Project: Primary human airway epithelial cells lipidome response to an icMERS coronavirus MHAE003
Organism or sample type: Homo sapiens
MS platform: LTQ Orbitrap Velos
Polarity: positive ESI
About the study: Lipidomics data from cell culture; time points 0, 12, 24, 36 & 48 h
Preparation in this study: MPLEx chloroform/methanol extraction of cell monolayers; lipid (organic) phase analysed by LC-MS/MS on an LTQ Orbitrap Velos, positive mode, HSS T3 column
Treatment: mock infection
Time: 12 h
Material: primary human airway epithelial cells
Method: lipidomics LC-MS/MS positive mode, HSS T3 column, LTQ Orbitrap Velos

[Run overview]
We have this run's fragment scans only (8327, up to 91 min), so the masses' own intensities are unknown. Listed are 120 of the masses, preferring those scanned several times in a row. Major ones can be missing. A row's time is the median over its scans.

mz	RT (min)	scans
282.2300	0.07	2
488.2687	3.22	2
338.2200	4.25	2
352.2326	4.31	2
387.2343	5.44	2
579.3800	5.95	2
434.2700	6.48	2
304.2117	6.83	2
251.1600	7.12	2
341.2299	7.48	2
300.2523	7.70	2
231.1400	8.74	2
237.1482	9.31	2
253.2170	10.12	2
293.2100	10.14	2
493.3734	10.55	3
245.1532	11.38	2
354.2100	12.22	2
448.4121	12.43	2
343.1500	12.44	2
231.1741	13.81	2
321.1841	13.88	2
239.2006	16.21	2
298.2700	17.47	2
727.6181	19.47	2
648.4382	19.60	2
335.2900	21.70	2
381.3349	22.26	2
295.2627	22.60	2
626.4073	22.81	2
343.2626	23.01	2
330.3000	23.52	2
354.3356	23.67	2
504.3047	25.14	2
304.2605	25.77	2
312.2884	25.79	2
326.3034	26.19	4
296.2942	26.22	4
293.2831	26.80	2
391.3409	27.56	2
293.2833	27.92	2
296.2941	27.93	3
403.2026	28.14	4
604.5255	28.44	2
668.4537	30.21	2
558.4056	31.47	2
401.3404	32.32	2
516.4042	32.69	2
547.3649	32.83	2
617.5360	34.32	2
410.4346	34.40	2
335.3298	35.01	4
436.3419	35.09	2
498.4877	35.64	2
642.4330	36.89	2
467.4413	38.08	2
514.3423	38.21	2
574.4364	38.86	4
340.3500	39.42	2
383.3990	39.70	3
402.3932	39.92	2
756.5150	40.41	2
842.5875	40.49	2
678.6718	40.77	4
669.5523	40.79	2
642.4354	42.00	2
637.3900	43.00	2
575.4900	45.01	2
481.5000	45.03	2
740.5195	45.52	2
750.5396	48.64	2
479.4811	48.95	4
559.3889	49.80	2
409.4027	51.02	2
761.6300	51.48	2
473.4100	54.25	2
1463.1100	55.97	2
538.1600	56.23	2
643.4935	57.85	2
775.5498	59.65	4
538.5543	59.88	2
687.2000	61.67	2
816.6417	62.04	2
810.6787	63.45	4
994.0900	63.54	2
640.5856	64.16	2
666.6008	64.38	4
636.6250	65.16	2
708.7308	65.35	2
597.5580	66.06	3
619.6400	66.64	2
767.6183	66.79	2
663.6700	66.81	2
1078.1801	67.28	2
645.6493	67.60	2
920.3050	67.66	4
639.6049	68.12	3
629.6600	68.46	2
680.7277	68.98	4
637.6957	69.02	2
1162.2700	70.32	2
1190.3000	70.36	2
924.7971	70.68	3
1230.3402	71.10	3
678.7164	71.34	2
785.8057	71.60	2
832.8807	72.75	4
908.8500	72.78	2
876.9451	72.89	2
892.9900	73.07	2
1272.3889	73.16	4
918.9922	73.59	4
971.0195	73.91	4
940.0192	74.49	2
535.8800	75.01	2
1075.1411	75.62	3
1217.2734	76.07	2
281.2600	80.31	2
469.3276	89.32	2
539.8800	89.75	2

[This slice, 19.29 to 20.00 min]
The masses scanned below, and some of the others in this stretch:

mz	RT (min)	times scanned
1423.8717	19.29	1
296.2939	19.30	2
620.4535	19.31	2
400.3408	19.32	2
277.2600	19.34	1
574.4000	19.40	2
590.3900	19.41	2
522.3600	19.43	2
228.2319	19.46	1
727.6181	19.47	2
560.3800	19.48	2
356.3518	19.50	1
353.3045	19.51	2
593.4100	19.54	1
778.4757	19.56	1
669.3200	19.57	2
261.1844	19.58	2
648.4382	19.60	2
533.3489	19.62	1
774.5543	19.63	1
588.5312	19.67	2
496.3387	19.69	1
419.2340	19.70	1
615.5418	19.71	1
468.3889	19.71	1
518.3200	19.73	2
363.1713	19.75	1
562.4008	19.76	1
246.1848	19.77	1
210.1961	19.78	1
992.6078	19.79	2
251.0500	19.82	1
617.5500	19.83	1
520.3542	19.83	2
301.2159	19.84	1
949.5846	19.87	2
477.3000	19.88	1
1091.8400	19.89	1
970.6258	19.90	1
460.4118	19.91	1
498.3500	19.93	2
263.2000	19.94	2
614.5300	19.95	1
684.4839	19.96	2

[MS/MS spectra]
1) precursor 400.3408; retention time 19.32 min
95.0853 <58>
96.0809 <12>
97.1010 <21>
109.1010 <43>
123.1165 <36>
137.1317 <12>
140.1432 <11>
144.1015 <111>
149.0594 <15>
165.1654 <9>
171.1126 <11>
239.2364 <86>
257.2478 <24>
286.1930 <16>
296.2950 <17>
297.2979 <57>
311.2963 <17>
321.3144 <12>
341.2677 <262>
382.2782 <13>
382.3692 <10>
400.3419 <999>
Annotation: Ion formula C23H46NO4+; adduct and structure open.
Assigned peaks:
- 400.3419 = C23H46NO4+ (precursor)
- 341.2677 = C20H37O4+ loss of C3H9N
- 321.3144 = C22H41O+ loss of CH5NO3
- 296.2950 = C19H38NO+ loss of C4H8O3
- 257.2478 = C16H33O2+ loss of C7H13NO2
- 239.2364 = C16H31O+ loss of C7H15NO3
- 149.0594 = C9H9O2+
- 144.1015 = C7H14NO2+
- 140.1432 = C9H18N+
- 137.1317 = C10H17+
- 123.1165 = C9H15+
- 109.1010 = C8H13+
- 97.1010 = C7H13+
- 96.0809 = C6H10N+
- 95.0853 = C7H11+

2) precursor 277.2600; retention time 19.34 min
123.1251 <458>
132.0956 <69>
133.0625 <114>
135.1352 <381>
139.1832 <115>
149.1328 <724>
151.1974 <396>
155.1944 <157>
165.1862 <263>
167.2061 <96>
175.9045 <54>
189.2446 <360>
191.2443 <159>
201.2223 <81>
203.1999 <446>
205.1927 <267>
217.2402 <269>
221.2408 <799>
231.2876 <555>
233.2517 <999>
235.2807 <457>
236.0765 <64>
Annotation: Losses from the precursor: C2H4O2 to 217.2402. No confident formula. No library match.

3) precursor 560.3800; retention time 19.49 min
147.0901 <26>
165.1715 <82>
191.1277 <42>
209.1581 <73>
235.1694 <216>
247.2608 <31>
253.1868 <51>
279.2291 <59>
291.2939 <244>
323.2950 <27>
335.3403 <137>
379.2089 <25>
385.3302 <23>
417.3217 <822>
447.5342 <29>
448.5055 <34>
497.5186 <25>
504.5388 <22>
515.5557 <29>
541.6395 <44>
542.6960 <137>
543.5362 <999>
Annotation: Best ion formula, uncertain: C29H54NO9+. This scan alone may not settle the call.

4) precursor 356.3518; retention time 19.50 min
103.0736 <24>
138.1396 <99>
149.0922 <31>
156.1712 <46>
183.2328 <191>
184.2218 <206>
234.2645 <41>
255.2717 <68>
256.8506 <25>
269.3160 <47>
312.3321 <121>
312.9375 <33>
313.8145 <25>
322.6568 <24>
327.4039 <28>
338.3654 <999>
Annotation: Best ion formula, uncertain: C22H46NO2+. Much of the strong signal is not assigned to this ion.

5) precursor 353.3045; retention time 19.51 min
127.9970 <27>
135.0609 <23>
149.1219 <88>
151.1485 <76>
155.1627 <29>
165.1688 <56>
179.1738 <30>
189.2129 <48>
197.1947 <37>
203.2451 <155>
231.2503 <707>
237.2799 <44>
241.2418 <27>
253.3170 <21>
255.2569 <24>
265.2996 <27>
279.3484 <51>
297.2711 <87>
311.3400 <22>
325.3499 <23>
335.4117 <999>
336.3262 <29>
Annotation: Best ion formula, uncertain: C22H41O3+. This scan alone may not settle the call. Much of the strong signal is not assigned to this ion.

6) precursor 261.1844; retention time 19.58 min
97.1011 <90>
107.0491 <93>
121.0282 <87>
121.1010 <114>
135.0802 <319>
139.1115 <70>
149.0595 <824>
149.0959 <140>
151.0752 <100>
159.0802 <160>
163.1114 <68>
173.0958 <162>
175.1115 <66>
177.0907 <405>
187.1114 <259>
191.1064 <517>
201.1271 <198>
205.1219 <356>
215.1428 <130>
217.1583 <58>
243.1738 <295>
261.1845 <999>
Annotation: C17H25O2+; most likely C17H24O2 as [M+H]+. No structure assigned.
Assigned peaks:
- 261.1845 = C17H25O2+ (precursor)
- 243.1738 = C17H23O+ loss of H2O
- 217.1583 = C15H21O+ loss of C2H4O
- 215.1428 = C15H19O+ loss of C2H6O
- 205.1219 = C13H17O2+ loss of C4H8
- 201.1271 = C14H17O+ loss of C3H8O
- 191.1064 = C12H15O2+ loss of C5H10
- 187.1114 = C13H15O+ loss of C4H10O
- 177.0907 = C11H13O2+ loss of C6H12
- 175.1115 = C12H15O+ loss of C5H10O
- 173.0958 = C12H13O+ loss of C5H12O
- 163.1114 = C11H15O+ loss of C6H10O
- 159.0802 = C11H11O+ loss of C6H14O
- 151.0752 = C9H11O2+ loss of C8H14
- 149.0959 = C10H13O+ loss of C7H12O
- 149.0595 = C9H9O2+ loss of C8H16
- 139.1115 = C9H15O+ loss of C8H10O
- 135.0802 = C9H11O+ loss of C8H14O
- 121.1010 = C9H13+ loss of C8H12O2
- 121.0282 = C7H5O2+ loss of C10H20
- 107.0491 = C7H7O+ loss of C10H18O
- 97.1011 = C7H13+ loss of C10H12O2

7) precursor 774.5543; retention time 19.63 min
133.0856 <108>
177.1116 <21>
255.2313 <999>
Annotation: Tentatively CCCCCCCCCCCCCC(=O)OCCOCCOCCOCCOCCOCCOCCOCCOCCOCCOCCOCCO or a related isomer (C38H76O14, [M+NH4]+).
Assigned peaks:
- 255.2313 = C16H31O2+
- 133.0856 = C6H13O3+

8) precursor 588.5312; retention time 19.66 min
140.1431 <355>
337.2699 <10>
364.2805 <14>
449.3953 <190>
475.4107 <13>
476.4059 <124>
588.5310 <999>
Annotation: Candidate ion formulas, none certain: C38H70NO3+, score 0.51. If right, neutral C38H69NO3, [M+H]+. Under C38H70NO3+: peaks explained: 476.4059 C30H54NO3+, 449.3953 C29H53O3+, 140.1431 C9H18N+. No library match.

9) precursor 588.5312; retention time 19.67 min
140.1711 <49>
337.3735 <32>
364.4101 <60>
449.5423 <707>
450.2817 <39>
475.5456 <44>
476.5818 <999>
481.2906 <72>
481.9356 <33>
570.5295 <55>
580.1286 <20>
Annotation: Likely inorganic or metal-containing ion.

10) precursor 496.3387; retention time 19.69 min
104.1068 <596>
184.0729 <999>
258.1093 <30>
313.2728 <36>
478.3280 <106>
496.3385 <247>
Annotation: LPC 16:0, C24H50NO7P, [M+H]+; lysophosphatidylcholine by its class-specific fragments.
Assigned peaks:
- 496.3385 = C24H51NO7P+ (precursor)
- 478.3280 = C24H49NO6P+ loss of H2O
- 184.0729 = C5H15NO4P+
- 104.1068 = C5H14NO+

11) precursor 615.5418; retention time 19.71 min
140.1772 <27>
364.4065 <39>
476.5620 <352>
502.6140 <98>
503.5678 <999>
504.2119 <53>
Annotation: Likely inorganic or metal-containing ion. This scan alone may not settle the call.

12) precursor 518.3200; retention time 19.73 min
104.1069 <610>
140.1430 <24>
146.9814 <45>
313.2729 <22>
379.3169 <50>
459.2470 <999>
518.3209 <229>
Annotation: Elutes with scan 10, and the two masses fit one molecule, C24H50NO7P, as [M+H]+ there and [M+Na]+ here. Probably LPC 16:0, C24H50NO7P, as [M+Na]+.
Assigned peaks:
- 518.3209 = C24H50NNaO7P+ (precursor)
- 459.2470 = C21H41NaO7P+ loss of C3H9N
- 379.3169 = C22H44NaO3+ loss of C2H6NO4P
- 146.9814 = C2H5NaO4P+
- 104.1069 = C5H14NO+

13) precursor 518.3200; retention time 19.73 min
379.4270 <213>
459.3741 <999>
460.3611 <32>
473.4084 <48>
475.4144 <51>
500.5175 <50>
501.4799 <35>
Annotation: Comes out with scan 10, and the two masses fit one molecule, C24H50NO7P, as [M+H]+ there and [M+Na]+ here. That would make the ion C24H50NNaO7P+.

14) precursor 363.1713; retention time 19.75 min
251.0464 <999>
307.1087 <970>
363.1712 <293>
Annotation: C20H28O4P+; most likely C20H27O4P as [M+H]+. No structure assigned.
Candidates for C20H27O4P [M+H]+, with the chance of each:
- bis(4-tert-butylphenyl) hydrogen phosphate, CC(C)(C)c1ccc(OP(=O)(O)Oc2ccc(C(C)(C)C)cc2)cc1: 0.28
- bis(2-tert-butylphenyl) hydrogen phosphate, CC(C)(C)c1ccccc1OP(=O)(O)Oc1ccccc1C(C)(C)C: 0.08
- other: 0.64
Assigned peaks:
- 363.1712 = C20H28O4P+ (precursor)
- 307.1087 = C16H20O4P+ loss of C4H8
- 251.0464 = C12H12O4P+ loss of C8H16

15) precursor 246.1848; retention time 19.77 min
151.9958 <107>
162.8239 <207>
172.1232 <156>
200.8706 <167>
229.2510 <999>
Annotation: Best ion formula, uncertain: C16H24NO+. Much of the strong signal is not assigned to this ion.

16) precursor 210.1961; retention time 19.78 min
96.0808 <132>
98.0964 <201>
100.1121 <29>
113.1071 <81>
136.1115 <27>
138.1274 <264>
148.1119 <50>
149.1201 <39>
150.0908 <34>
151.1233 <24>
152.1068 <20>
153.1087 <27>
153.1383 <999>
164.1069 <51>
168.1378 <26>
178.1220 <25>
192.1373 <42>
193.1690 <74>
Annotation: C12H24N3+; most likely C12H23N3 as [M+H]+. No structure assigned.
Assigned peaks:
- 193.1690 = C12H21N2+ loss of NH3
- 153.1383 = C9H17N2+ loss of C3H7N
- 138.1274 = C9H16N+ loss of C3H8N2
- 113.1071 = C6H13N2+ loss of C6H11N
- 98.0964 = C6H12N+ loss of C6H12N2
- 96.0808 = C6H10N+ loss of C6H14N2

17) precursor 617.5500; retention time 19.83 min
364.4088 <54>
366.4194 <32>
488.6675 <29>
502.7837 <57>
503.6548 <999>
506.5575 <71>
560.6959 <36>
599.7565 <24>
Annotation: Likely inorganic or metal-containing ion.

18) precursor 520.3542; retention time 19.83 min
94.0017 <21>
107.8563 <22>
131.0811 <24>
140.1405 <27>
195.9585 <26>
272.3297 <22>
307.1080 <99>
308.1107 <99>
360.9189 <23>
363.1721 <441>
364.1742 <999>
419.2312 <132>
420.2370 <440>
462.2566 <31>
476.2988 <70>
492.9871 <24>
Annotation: Best ion formula, uncertain: C30H51NO4P+. This scan alone may not settle the call. Much of the strong signal is not assigned to this ion.

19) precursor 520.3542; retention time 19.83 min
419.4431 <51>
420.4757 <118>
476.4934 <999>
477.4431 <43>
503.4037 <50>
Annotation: Best ion formula, uncertain: C30H51NO4P+. This scan alone may not settle the call. Much of the strong signal is not assigned to this ion.

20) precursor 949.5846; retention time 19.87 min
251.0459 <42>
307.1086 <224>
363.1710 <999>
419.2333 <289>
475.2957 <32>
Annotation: Best ion formula, uncertain: C56H87O8P2+.
Assigned peaks:
- 307.1086 = C16H20O4P+
- 251.0459 = C12H12O4P+

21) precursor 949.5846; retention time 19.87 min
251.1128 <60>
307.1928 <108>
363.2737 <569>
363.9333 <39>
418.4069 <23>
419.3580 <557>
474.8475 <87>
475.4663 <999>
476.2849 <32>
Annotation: Best ion formula, uncertain: C56H87O8P2+. This scan alone may not settle the call.

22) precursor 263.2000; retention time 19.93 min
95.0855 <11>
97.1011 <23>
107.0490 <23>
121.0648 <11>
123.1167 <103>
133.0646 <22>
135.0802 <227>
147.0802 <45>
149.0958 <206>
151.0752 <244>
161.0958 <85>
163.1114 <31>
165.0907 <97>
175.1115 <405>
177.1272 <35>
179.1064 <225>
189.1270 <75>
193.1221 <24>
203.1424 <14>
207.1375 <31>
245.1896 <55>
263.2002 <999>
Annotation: Ion formula C17H27O2+; adduct and structure open.
Assigned peaks:
- 263.2002 = C17H27O2+ (precursor)
- 245.1896 = C17H25O+ loss of H2O
- 207.1375 = C13H19O2+ loss of C4H8
- 193.1221 = C12H17O2+ loss of C5H10
- 189.1270 = C13H17O+ loss of C4H10O
- 179.1064 = C11H15O2+ loss of C6H12
- 177.1272 = C12H17O+ loss of C5H10O
- 175.1115 = C12H15O+ loss of C5H12O
- 165.0907 = C10H13O2+ loss of C7H14
- 163.1114 = C11H15O+ loss of C6H12O
- 161.0958 = C11H13O+ loss of C6H14O
- 151.0752 = C9H11O2+ loss of C8H16
- 149.0958 = C10H13O+ loss of C7H14O
- 147.0802 = C10H11O+ loss of C7H16O
- 135.0802 = C9H11O+ loss of C8H16O
- 133.0646 = C9H9O+ loss of C8H18O
- 123.1167 = C9H15+ loss of C8H12O2
- 107.0490 = C7H7O+ loss of C10H20O
- 97.1011 = C7H13+ loss of C10H14O2

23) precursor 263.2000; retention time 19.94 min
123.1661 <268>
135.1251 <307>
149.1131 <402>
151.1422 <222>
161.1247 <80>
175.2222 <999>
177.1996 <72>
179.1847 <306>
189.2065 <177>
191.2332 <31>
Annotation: Ion formula C17H27O2+; adduct and structure open. This scan alone may not settle the call. Much of the strong signal is not assigned to this ion.

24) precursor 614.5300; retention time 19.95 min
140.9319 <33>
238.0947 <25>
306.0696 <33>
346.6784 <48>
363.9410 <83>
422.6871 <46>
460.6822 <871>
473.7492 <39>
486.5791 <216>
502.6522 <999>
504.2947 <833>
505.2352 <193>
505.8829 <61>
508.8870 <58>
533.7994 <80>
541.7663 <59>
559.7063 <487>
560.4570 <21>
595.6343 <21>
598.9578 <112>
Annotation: Likely inorganic or metal-containing ion.

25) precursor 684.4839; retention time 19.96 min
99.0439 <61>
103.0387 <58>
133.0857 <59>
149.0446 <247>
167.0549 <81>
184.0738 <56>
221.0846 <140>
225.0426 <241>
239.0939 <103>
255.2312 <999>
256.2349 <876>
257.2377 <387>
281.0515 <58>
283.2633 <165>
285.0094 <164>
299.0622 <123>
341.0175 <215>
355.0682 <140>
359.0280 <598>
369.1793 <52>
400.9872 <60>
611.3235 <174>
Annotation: Likely siloxane background ion. This scan alone may not settle the call.

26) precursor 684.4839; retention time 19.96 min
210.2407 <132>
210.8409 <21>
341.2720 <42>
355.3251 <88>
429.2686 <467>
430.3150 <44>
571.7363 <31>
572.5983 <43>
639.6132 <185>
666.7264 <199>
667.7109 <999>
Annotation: Likely siloxane background ion. This scan alone may not settle the call.

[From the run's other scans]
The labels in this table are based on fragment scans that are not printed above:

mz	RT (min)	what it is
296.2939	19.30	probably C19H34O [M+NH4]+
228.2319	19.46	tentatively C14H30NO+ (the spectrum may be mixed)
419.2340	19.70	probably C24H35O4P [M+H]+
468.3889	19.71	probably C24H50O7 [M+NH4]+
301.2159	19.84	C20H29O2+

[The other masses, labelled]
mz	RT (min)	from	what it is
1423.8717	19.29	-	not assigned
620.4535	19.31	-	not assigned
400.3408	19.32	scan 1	C23H46NO4+
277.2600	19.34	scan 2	not assigned
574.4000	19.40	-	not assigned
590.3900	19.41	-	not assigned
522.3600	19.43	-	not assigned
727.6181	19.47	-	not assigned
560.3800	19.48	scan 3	tentatively C29H54NO9+
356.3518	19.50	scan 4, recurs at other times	tentatively C22H46NO2+ (the spectrum may be mixed) (perhaps background, or a peak's tail)
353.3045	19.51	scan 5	tentatively C22H41O3+ (the spectrum may be mixed)
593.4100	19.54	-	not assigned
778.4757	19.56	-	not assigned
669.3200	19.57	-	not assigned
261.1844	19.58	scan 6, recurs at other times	probably C17H24O2 [M+H]+ (perhaps background, or a peak's tail)
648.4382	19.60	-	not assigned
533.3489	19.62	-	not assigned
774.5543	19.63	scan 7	tentatively CCCCCCCCCCCCCC(=O)OCCOCCOCCOCCOCCOCCOCCOCCOCCOCCOCCOCCO or an isomer, C38H76O14 [M+NH4]+, usually a lab contaminant
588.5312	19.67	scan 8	not assigned
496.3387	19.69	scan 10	LPC 16:0, C24H50NO7P [M+H]+
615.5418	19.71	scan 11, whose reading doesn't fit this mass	not assigned
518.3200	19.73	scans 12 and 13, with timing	probably [M+Na]+ of the molecule that gives 496.3387 (LPC 16:0)
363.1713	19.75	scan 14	probably C20H27O4P [M+H]+
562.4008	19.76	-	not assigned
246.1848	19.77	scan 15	tentatively C16H24NO+ (the spectrum may be mixed)
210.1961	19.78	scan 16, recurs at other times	probably C12H23N3 [M+H]+ (perhaps background, or a peak's tail)
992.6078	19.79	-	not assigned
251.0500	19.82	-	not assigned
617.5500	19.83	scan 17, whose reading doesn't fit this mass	not assigned
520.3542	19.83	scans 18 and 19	tentatively C30H51NO4P+ (the spectrum may be mixed)
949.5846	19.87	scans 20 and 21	tentatively C56H87O8P2+
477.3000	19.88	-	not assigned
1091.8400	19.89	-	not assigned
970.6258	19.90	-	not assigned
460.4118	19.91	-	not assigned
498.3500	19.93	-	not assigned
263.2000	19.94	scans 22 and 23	C17H27O2+
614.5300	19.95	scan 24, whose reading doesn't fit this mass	not assigned
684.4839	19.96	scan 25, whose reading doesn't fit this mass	not assigned

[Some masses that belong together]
- At 19.69 min, 2 masses probably come from one molecule, LPC 16:0 (C24H50NO7P): 496.3387 [M+H]+ and 518.3200 [M+Na]+.